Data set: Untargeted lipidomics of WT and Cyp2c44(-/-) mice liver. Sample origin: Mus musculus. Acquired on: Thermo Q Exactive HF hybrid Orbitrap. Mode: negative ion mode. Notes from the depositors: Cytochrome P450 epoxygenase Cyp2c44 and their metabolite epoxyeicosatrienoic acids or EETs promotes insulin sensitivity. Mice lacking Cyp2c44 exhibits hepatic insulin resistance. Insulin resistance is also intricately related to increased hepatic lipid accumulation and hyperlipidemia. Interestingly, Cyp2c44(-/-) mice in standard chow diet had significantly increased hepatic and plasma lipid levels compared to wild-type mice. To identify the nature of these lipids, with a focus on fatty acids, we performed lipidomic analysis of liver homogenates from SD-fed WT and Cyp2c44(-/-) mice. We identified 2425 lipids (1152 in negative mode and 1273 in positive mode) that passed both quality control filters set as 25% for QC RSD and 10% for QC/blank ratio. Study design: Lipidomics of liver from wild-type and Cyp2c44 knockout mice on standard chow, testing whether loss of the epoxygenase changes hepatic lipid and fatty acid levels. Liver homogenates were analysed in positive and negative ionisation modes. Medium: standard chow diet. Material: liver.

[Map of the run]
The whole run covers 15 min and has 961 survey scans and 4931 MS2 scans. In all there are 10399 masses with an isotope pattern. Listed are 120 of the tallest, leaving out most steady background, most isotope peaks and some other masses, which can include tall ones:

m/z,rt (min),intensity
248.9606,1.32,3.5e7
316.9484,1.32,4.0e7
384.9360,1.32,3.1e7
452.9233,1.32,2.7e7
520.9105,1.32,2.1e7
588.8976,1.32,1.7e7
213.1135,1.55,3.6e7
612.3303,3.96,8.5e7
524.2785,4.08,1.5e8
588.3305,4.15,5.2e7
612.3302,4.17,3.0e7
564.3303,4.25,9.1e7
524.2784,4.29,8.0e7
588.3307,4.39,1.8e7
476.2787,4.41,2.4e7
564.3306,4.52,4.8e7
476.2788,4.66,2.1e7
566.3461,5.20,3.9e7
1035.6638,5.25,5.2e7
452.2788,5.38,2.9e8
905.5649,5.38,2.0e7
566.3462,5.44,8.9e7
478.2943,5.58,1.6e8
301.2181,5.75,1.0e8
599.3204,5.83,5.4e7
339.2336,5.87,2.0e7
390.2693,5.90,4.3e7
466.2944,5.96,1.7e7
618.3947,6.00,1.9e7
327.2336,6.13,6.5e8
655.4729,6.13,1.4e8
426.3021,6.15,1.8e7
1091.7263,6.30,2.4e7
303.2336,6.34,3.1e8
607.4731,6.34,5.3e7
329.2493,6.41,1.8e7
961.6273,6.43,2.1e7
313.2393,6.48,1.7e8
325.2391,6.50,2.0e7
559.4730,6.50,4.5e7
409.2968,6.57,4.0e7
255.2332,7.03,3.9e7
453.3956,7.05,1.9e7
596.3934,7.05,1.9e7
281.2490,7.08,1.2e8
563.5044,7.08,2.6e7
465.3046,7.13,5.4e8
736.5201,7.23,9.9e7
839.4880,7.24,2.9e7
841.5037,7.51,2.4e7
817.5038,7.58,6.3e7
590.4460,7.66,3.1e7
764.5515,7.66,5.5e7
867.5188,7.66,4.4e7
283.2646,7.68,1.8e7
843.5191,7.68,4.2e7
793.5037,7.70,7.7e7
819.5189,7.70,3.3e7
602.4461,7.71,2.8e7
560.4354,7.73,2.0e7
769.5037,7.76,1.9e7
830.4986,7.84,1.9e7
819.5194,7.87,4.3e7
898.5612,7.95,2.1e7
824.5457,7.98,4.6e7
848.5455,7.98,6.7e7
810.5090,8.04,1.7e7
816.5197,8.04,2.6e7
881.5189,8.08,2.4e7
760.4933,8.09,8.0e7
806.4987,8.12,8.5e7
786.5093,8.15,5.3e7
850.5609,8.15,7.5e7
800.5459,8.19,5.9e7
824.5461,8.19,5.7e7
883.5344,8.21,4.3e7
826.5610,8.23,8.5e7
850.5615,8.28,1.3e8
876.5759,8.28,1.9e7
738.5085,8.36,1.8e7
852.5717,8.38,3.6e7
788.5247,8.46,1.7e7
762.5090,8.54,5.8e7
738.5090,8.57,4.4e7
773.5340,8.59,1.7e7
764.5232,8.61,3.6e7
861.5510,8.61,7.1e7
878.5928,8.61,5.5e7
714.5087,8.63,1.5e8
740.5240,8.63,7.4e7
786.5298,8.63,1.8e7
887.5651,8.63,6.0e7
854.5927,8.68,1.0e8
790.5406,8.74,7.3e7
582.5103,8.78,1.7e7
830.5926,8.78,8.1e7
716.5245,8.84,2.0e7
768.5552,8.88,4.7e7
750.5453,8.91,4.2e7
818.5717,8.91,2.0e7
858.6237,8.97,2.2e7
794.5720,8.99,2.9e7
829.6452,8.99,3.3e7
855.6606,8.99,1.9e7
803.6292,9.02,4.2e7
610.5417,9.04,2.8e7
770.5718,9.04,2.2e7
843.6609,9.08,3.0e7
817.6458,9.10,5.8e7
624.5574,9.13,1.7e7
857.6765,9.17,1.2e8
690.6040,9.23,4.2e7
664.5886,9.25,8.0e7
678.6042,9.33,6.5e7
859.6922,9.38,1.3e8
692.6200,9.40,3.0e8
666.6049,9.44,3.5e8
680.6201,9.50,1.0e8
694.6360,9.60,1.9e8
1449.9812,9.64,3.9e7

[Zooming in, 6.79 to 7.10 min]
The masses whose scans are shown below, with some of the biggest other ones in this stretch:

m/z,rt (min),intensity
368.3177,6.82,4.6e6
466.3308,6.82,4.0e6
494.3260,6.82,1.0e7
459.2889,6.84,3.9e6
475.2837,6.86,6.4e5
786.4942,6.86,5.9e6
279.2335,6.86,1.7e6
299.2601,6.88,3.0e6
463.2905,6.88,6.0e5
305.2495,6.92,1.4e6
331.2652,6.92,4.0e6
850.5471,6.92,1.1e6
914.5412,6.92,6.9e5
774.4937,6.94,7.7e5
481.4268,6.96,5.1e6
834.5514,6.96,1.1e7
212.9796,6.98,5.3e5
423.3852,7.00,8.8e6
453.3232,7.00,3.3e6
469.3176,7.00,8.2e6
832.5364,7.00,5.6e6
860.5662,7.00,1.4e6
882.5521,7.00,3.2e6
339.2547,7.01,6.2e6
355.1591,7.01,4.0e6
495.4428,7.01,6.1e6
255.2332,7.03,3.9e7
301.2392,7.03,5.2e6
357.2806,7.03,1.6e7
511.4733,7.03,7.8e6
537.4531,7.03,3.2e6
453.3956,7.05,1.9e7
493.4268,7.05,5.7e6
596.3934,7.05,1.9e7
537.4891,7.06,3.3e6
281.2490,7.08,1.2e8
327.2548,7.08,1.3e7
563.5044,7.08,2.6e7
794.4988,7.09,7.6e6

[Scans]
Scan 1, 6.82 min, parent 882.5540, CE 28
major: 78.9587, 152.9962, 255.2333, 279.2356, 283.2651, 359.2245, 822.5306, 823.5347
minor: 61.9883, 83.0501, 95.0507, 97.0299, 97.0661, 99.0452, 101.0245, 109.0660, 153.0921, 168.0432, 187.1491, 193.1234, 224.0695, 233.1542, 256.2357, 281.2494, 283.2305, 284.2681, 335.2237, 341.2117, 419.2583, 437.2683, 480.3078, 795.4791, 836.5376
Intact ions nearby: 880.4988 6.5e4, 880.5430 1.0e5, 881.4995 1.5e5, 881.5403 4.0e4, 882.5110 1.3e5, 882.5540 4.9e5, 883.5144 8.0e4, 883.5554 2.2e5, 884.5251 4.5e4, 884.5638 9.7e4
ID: Tentatively the lipid PC 38:6;O2 (C46H80NO10P, [M+HCOO]-). (p = 0.69).
Peak formulas, by exact mass:
  78.9587: O3P-
  152.9962: C3H6O5P-
  168.0432: C4H11NO4P-
  224.0695: C7H15NO5P-
  233.1542: C15H21O2-
  255.2333: C16H31O2-
  281.2494: C18H33O2-
  283.2651: C18H35O2-
  359.2245: C22H31O4-
  822.5306: C45H77NO10P- (loss of C2H4O2)

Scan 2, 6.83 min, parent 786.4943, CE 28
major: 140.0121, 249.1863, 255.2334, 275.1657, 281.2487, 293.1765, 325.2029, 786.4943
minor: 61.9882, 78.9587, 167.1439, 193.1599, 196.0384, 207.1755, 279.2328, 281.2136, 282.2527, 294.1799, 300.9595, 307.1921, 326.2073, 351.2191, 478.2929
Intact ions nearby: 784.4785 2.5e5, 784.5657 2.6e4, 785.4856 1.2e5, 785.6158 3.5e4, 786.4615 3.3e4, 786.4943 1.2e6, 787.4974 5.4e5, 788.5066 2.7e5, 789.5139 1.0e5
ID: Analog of PE 34:3;O3; mass difference +26.0157, +C2H2. That gives C41H74NO11P ([M-H]-). Suggests C2H2 more (two carbons and a double bond). The formula is firmer than the structure.
Peak formulas, by exact mass:
  193.1599: C13H21O-
  196.0384: C5H11NO5P-
  249.1863: C16H25O2-
  255.2334: C16H31O2-
  275.1657: C17H23O3-
  281.2136: C17H29O3-
  281.2487: C18H33O2-
  293.1765: C17H25O4-
  307.1921: C18H27O4-
  325.2029: C18H29O5-
  351.2191: C20H31O5-
  786.4943: C41H73NO11P- precursor

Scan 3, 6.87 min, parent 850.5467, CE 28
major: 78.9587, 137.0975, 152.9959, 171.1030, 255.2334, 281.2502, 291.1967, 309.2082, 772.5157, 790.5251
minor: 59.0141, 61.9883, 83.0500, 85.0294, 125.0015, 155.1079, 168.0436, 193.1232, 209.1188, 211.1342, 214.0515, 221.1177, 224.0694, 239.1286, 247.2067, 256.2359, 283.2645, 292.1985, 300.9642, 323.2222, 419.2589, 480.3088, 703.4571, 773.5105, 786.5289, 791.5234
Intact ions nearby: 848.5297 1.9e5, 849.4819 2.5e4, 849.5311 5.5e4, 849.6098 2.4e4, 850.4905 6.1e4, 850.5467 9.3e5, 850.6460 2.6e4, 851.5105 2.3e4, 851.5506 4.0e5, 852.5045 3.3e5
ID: Precursor loses C2H4O2 to 790.5251. Small ions: 171.1030 C9H15O3-, 155.1079 C9H15O2-, 137.0975 C9H13O-.

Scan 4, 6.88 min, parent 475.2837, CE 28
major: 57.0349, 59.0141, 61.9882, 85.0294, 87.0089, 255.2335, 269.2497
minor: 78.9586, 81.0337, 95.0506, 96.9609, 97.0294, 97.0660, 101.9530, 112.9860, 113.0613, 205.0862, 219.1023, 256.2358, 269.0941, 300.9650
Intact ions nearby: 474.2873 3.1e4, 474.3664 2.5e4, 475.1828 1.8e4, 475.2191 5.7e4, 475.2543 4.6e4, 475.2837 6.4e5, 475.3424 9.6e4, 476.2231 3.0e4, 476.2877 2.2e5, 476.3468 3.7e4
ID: Small ions: 113.0613 C6H9O2-, 97.0660 C6H9O-, 97.0294 C5H5O2-, 95.0506 C6H7O-, 87.0089 C3H3O3-, 85.0294 C4H5O2-, 59.0141 C2H3O2-, 57.0349 C3H5O-.

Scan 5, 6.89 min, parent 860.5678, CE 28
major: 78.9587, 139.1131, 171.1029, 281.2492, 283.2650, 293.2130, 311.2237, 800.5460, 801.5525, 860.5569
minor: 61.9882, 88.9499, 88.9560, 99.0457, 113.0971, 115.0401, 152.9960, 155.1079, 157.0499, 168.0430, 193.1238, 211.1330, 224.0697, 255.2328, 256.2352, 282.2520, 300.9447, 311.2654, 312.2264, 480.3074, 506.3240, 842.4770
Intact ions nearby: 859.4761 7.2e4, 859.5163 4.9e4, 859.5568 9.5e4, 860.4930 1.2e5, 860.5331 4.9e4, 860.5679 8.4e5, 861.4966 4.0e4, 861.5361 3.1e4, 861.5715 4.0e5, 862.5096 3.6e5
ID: Probably PC 36:3;O2, C44H82NO10P, as [M+HCOO]-. (p = 0.78).
Peak formulas, by exact mass:
  78.9587: O3P-
  139.1131: C9H15O-
  152.9960: C3H6O5P-
  168.0430: C4H11NO4P-
  171.1029: C9H15O3-
  224.0697: C7H15NO5P-
  255.2328: C16H31O2-
  281.2492: C18H33O2-
  283.2650: C18H35O2-
  293.2130: C18H29O3-
  311.2237: C18H31O4-
  800.5460: C43H79NO10P- (loss of C2H4O2)
  801.5525: C43H80NO10P-•
  860.5569: C45H83NO12P- precursor

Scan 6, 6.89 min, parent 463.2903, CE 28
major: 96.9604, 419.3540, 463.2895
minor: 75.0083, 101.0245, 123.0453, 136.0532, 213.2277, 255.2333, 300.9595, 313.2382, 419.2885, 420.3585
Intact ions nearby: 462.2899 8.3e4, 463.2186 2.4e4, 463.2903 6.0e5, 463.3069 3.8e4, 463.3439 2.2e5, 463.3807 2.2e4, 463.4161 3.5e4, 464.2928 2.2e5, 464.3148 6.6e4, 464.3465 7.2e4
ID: Best ion formula, uncertain: C27H43O4S-. (p = 0.50).
Peak formulas, by exact mass:
  75.0083: C2H3O3-
  96.9604: HO4S-
  255.2333: C16H31O2-
  463.2895: C27H43O4S- precursor

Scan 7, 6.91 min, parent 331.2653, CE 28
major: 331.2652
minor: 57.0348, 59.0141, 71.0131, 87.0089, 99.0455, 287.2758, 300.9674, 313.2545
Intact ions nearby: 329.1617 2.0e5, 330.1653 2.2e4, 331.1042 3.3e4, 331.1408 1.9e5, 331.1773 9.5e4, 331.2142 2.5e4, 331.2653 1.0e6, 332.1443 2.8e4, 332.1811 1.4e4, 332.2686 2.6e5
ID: Likely formula C22H36O2 ([M-H]-, ion C22H35O2-). (p = 0.95). Class: Fatty Acyls.
Peak formulas, by exact mass:
  57.0348: C3H5O-
  59.0141: C2H3O2-
  71.0131: C3H3O2-
  99.0455: C5H7O2-
  287.2758: C21H35- (loss of CO2)
  313.2545: C22H33O- (loss of H2O)
  331.2652: C22H35O2- precursor

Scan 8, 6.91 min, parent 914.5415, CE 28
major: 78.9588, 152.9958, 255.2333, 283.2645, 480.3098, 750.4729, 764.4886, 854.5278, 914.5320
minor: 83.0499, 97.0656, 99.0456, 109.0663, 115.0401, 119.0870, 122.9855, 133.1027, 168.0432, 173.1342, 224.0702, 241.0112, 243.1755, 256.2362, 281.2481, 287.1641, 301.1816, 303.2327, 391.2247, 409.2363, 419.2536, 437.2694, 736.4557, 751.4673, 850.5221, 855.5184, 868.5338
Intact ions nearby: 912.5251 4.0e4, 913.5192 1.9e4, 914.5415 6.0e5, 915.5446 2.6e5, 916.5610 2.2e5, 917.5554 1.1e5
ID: Best ion formula, uncertain: C47H81NO14P-. (p = 0.78).
Peak formulas, by exact mass:
  78.9588: O3P-
  83.0499: C5H7O-
  122.9855: C2H4O4P-
  152.9958: C3H6O5P-
  168.0432: C4H11NO4P-
  224.0702: C7H15NO5P-
  243.1755: C17H23O-
  255.2333: C16H31O2-
  283.2645: C18H35O2-
  287.1641: C11H28O6P-
  301.1816: C19H25O3-
  480.3098: C23H47NO7P-
  750.4729: C41H69NO9P- (loss of C6H12O5)
  764.4886: C42H71NO9P- (loss of C5H10O5)
  868.5338: C46H79NO12P- (loss of CH2O2)
  914.5320: C47H81NO14P- precursor

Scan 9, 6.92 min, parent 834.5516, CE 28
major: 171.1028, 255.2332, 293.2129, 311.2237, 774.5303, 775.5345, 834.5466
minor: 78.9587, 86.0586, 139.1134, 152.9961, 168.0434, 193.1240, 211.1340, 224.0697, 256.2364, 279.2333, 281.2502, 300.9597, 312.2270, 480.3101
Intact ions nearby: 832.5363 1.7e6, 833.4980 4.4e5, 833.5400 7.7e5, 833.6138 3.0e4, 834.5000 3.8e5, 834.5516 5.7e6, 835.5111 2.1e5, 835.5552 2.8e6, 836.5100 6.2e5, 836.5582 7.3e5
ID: Probably PC 34:2;O2, C42H80NO10P, as [M+HCOO]-. (p = 0.90).
Peak formulas, by exact mass:
  78.9587: O3P-
  168.0434: C4H11NO4P-
  171.1028: C9H15O3-
  193.1240: C12H17O2-
  211.1340: C12H19O3-
  224.0697: C7H15NO5P-
  255.2332: C16H31O2-
  293.2129: C18H29O3-
  311.2237: C18H31O4-
  774.5303: C41H77NO10P- (loss of C2H4O2)
  834.5466: C43H81NO12P- precursor

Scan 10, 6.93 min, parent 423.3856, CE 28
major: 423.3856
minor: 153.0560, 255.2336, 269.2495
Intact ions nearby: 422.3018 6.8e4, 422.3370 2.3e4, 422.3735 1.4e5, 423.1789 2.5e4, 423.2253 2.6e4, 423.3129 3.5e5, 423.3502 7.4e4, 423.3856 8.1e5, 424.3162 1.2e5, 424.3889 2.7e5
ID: Best ion formula, uncertain: C27H51O3-. (p = 0.62).
Peak formulas, by exact mass:
  255.2336: C16H31O2- (loss of C11H20O)
  269.2495: C17H33O2- (loss of C10H18O)
  423.3856: C27H51O3- precursor

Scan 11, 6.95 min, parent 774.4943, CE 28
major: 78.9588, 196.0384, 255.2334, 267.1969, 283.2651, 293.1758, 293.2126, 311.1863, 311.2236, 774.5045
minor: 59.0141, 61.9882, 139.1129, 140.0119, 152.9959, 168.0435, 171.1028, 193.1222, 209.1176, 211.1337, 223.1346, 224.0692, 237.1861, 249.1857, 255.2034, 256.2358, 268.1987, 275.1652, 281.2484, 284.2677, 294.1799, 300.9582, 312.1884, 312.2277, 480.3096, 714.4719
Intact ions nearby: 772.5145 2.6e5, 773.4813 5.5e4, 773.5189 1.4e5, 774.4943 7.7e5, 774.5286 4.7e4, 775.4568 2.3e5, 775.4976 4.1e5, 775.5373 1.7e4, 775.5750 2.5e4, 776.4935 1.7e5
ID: Best ion formula, uncertain: C40H73NO11P-.
Peak formulas, by exact mass:
  78.9588: O3P-
  140.0119: C2H7NO4P-
  152.9959: C3H6O5P-
  171.1028: C9H15O3-
  196.0384: C5H11NO5P-
  211.1337: C12H19O3-
  237.1861: C15H25O2-
  249.1857: C16H25O2-
  255.2334: C16H31O2-
  267.1969: C16H27O3-
  275.1652: C17H23O3-
  281.2484: C18H33O2-
  283.2651: C18H35O2-
  293.1758: C17H25O4-
  293.2126: C18H29O3-
  311.1863: C17H27O5-
  311.2236: C18H31O4-
  480.3096: C23H47NO7P-

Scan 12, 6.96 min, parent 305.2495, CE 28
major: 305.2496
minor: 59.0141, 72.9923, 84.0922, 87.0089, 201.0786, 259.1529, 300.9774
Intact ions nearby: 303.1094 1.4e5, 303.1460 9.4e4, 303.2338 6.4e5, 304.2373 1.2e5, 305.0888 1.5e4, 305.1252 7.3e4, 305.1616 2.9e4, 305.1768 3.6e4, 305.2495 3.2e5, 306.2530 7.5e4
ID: Composition C20H33O2-; not identified further. This scan alone may not settle the call.

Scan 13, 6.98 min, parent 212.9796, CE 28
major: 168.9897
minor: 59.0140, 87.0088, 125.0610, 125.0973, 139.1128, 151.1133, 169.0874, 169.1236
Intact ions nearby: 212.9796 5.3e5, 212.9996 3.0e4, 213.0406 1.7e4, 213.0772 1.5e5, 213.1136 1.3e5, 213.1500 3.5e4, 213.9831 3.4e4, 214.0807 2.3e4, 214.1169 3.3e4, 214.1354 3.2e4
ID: Likely PFBA, O=C(O)C(F)(F)C(F)(F)C(F)(F)F or a close isomer (C4HF7O2, [M-H]-). (p = 0.85). Class: Alkyl halides.
Candidates for C4HF7O2 [M-H]-, with the chance of each:
  PFBA, O=C(O)C(F)(F)C(F)(F)C(F)(F)F (0.49)
  not listed (0.51)
Peak formulas, by exact mass:
  168.9897: C3F7- (loss of CO2)

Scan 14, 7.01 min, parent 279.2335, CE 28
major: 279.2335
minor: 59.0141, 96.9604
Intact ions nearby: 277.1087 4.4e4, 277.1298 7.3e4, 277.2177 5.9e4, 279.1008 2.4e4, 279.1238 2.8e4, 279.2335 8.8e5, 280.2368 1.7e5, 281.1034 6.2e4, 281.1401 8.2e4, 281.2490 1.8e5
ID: Best ion formula, uncertain: C18H31O2-. May be an in-source fragment.

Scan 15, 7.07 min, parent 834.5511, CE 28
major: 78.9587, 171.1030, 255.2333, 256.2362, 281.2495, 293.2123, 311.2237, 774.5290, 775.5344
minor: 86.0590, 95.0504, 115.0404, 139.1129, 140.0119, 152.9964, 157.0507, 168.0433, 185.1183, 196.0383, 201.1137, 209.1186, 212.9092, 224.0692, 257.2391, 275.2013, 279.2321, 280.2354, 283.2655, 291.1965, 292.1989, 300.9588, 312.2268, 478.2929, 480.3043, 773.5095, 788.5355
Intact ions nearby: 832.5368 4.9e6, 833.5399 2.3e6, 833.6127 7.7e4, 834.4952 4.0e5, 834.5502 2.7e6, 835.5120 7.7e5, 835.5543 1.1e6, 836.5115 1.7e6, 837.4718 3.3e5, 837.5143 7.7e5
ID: Probably PC 34:2;O2, C42H80NO10P, as [M+HCOO]-. (p = 0.88).
Peak formulas, by exact mass:
  78.9587: O3P-
  139.1129: C9H15O-
  152.9964: C3H6O5P-
  168.0433: C4H11NO4P-
  171.1030: C9H15O3-
  185.1183: C10H17O3-
  201.1137: C10H17O4-
  209.1186: C12H17O3-
  255.2333: C16H31O2-
  281.2495: C18H33O2-
  283.2655: C18H35O2-
  291.1965: C18H27O3-
  293.2123: C18H29O3-
  311.2237: C18H31O4-
  774.5290: C41H77NO10P- (loss of C2H4O2)

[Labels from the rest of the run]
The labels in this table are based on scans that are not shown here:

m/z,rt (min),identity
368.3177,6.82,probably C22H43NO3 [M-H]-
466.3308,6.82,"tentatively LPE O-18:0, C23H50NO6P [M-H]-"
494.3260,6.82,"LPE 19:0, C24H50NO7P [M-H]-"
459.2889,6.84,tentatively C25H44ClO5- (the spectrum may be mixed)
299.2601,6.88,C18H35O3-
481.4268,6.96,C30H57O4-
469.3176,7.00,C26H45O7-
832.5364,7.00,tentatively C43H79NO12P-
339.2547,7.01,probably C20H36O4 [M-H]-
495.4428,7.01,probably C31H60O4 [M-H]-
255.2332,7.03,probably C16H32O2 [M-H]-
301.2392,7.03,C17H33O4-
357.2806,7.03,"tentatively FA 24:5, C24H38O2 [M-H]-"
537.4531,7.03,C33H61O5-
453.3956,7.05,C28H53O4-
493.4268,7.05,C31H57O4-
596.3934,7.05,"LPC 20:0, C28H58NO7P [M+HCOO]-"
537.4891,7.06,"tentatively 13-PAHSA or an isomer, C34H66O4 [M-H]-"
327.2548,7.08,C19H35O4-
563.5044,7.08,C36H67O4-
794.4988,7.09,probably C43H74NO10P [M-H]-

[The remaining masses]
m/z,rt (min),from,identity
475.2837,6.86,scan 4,unlabelled
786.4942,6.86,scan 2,probably C41H74NO11P [M-H]-
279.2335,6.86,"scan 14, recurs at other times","tentatively C18H31O2- (perhaps background, or a peak's tail)"
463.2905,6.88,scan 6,tentatively C27H43O4S-
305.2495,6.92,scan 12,probably C20H33O2-
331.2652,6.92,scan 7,probably C22H36O2 [M-H]-
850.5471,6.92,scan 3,unlabelled
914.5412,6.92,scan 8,tentatively C47H81NO14P-
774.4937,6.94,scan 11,tentatively C40H73NO11P-
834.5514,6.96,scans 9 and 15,"likely PC 34:2;O2, C42H80NO10P [M+HCOO]-"
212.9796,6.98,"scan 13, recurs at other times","likely PFBA or an isomer, C4HF7O2 [M-H]-, usually a lab contaminant (perhaps background, or a peak's tail)"
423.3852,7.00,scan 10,tentatively C27H51O3-
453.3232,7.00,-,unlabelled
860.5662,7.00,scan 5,"likely PC 36:3;O2, C44H82NO10P [M+HCOO]-"
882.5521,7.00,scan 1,"tentatively PC 38:6;O2, C46H80NO10P [M+HCOO]-"
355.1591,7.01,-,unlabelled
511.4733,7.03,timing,probably [2M-H]- of the molecule that gives 255.2332 (C16H32O2)
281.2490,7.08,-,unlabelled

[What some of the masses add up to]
- At 7.03 min, 2 masses probably come from one molecule, C16H32O2: 255.2332 [M-H]- and 511.4733 [2M-H]-.